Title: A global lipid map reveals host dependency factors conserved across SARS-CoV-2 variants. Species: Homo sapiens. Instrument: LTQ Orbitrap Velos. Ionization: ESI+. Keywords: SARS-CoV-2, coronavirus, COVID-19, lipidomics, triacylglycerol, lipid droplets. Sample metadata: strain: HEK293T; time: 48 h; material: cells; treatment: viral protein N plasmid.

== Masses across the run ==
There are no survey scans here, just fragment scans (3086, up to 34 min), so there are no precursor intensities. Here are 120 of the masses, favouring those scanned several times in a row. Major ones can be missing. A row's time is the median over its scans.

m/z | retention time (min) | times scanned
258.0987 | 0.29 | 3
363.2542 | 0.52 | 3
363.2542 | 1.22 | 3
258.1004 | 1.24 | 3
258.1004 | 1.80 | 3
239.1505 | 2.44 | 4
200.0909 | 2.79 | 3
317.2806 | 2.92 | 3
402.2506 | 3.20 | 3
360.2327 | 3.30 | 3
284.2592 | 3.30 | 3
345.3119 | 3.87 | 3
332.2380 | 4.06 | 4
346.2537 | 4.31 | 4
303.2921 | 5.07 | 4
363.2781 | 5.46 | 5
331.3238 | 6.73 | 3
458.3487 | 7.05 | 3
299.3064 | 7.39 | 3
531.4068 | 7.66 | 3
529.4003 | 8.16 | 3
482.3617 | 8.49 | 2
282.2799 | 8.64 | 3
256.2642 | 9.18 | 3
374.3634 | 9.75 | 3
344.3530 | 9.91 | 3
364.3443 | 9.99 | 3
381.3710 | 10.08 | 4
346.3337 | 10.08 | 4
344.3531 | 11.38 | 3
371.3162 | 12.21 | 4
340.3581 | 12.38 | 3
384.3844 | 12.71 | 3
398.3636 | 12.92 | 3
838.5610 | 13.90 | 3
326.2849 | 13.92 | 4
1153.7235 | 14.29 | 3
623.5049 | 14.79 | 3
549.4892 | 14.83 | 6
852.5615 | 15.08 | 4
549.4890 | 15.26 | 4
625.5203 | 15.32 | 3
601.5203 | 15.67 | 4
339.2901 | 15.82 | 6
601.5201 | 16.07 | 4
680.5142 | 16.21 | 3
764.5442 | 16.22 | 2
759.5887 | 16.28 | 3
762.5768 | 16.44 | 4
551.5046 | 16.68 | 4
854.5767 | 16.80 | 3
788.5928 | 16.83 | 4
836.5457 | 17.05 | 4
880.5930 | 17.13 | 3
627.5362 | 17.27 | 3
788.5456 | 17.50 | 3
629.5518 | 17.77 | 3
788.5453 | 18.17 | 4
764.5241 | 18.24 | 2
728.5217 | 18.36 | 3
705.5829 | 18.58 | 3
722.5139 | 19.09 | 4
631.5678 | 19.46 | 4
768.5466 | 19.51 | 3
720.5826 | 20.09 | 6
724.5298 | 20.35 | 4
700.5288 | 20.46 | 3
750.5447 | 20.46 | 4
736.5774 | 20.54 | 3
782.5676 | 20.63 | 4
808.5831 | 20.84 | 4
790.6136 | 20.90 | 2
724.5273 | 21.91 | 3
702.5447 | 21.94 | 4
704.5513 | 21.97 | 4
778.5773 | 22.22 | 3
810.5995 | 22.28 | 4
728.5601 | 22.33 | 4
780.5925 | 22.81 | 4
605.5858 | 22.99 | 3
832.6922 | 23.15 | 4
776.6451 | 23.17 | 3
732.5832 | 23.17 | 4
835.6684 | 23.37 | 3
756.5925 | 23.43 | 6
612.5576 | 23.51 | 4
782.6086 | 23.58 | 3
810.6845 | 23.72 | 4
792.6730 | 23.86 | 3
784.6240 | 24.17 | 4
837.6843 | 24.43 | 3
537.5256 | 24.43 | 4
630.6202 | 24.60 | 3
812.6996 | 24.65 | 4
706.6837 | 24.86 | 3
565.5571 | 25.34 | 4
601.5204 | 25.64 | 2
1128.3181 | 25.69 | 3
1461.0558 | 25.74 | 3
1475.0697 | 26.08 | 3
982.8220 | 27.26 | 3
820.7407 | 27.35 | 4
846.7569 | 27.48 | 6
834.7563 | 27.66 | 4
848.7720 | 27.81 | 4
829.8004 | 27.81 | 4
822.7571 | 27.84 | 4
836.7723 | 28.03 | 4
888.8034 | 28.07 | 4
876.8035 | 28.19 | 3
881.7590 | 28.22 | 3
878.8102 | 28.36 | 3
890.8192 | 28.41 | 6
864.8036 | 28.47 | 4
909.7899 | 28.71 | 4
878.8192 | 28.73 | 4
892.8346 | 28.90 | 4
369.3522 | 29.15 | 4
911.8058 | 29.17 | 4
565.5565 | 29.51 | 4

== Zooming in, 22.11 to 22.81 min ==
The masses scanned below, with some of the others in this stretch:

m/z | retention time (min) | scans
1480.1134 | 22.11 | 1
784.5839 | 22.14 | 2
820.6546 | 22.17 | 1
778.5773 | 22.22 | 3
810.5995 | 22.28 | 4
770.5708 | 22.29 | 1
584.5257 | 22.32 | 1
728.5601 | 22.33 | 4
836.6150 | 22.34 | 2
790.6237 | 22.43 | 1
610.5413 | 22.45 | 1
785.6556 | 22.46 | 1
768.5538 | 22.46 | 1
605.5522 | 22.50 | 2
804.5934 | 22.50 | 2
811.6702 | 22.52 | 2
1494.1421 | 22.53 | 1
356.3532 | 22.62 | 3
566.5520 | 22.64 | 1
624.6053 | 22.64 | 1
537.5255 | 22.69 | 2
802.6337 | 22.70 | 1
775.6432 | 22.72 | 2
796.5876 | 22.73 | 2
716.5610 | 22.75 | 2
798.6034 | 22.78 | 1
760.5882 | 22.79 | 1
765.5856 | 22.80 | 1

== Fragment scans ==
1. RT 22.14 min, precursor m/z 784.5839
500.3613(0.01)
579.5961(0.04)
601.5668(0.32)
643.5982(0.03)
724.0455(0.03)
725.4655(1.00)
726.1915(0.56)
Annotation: Tentative composition C42H84NNaO8P+. A better scan would help confirm this. Much of the strong signal is not assigned to this ion.

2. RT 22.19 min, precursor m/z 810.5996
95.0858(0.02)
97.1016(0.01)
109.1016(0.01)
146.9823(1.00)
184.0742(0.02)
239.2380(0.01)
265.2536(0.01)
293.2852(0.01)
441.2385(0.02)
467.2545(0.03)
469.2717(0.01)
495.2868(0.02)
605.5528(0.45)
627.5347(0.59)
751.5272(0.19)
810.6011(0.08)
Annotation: Losses from the precursor: C3H9N to 751.5272. Ion formula C44H86NNaO8P+; adduct and structure open. A better scan would help confirm this.

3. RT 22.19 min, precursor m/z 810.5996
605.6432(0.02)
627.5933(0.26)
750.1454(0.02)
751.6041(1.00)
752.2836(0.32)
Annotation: Ion formula C44H86NNaO8P+; adduct and structure open. A better scan would help confirm this.

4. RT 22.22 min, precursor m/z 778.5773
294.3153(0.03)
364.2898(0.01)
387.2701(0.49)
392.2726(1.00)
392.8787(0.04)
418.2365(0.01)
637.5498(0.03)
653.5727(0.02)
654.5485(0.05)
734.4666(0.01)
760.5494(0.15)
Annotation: Tentative composition C45H81NO7P+. Class: Glycerophospholipids. A better scan would help confirm this.

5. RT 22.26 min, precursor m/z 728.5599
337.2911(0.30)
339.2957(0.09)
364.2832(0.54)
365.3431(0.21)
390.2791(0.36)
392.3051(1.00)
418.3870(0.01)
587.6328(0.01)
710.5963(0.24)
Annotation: Tentative composition C41H79NO7P+. Class: Glycerophospholipids.

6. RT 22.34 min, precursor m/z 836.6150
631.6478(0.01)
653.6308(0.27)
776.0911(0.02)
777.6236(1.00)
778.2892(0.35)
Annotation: Tentative composition C46H88NNaO8P+. A better scan would help confirm this.

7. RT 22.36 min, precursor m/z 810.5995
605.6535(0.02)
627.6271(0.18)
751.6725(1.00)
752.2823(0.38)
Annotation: Tentative composition C44H86NNaO8P+. A better scan would help confirm this. Much of the strong signal is not assigned to this ion.

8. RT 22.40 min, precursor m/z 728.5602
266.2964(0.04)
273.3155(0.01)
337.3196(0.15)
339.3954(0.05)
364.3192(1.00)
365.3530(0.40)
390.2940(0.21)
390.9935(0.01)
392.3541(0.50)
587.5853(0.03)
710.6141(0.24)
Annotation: Tentative composition C41H79NO7P+. A better scan would help confirm this.

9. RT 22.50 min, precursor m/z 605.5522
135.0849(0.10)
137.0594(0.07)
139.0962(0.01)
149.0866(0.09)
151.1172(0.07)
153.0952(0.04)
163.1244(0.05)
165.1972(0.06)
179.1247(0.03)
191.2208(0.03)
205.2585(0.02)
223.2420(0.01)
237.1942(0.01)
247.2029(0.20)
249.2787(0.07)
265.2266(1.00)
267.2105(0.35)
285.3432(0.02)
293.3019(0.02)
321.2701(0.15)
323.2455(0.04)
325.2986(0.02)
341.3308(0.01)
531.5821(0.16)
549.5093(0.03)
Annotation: Ion formula C39H73O4+; adduct and structure open. A better scan would help confirm this. Much of the strong signal is not assigned to this ion.

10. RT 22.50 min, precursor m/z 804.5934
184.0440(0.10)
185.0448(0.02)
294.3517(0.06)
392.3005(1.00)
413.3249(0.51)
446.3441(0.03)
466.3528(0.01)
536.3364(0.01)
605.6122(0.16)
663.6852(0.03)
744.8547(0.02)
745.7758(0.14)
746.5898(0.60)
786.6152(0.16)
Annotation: Tentative composition C47H83NO7P+. A better scan would help confirm this.

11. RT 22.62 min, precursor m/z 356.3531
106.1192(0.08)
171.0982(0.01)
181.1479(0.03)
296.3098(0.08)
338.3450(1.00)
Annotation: Ion formula C22H46NO2+; adduct and structure open.

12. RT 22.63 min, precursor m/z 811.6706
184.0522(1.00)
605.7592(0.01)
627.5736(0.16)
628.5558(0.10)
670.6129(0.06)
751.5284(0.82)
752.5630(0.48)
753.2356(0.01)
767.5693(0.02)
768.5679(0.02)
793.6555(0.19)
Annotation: Tentative composition C47H92N2O6P+. A better scan would help confirm this.

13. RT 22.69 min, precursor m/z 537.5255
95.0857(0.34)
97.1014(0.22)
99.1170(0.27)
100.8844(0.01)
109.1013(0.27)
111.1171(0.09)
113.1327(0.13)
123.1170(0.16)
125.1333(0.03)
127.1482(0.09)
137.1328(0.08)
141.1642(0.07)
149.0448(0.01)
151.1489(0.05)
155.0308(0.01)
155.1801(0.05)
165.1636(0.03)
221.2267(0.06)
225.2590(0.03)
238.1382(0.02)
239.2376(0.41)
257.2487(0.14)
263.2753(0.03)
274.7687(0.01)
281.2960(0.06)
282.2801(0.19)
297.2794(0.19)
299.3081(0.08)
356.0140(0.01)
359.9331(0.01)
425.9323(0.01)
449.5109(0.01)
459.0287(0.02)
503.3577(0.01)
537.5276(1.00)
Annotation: Fragments with one fitting formula: 123.1170 C9H15+, 109.1013 C8H13+, 99.1170 C7H15+, 97.1014 C7H13+, 95.0857 C7H11+. Candidate ion formulas, none certain: C35H69O3+, score 0.78. The first would be C35H68O3 as [M+H]+. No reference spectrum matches.

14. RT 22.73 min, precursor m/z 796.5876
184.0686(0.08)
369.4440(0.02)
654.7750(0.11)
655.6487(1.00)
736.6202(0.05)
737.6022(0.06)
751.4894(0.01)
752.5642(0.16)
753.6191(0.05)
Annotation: Tentative composition C45H83NO8P+. Much of the strong signal is not assigned to this ion.

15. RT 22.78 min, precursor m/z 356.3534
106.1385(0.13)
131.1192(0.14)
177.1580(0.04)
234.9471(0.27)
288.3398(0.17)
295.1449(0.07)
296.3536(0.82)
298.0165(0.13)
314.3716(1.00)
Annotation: Tentative composition C22H46NO2+. Much of the strong signal is not assigned to this ion.

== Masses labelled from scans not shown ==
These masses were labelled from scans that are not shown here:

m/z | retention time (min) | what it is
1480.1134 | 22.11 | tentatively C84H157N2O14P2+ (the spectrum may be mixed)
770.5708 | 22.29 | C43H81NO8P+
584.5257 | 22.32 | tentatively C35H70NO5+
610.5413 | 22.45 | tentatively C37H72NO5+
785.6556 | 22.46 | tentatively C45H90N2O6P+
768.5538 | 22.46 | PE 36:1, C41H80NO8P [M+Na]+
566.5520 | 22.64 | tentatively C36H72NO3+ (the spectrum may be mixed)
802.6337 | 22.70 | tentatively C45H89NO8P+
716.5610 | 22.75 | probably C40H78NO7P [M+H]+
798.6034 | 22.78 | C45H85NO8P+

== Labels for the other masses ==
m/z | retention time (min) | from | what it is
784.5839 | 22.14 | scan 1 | tentatively C42H84NNaO8P+ (the spectrum may be mixed)
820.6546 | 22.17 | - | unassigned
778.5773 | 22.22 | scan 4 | tentatively C45H81NO7P+
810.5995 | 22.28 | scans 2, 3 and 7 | probably C44H86NNaO8P+
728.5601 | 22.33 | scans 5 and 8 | tentatively C41H79NO7P+
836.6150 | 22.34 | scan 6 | tentatively C46H88NNaO8P+
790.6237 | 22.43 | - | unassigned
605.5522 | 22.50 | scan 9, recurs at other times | probably C39H73O4+ (the spectrum may be mixed) (perhaps background, or a peak's tail)
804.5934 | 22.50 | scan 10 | tentatively C47H83NO7P+
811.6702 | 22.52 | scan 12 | tentatively C47H92N2O6P+
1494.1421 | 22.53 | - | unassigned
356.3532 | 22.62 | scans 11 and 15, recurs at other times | probably C22H46NO2+ (perhaps background, or a peak's tail)
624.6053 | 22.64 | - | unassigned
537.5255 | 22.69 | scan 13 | unassigned
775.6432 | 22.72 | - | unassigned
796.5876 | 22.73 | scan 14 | tentatively C45H83NO8P+ (the spectrum may be mixed)
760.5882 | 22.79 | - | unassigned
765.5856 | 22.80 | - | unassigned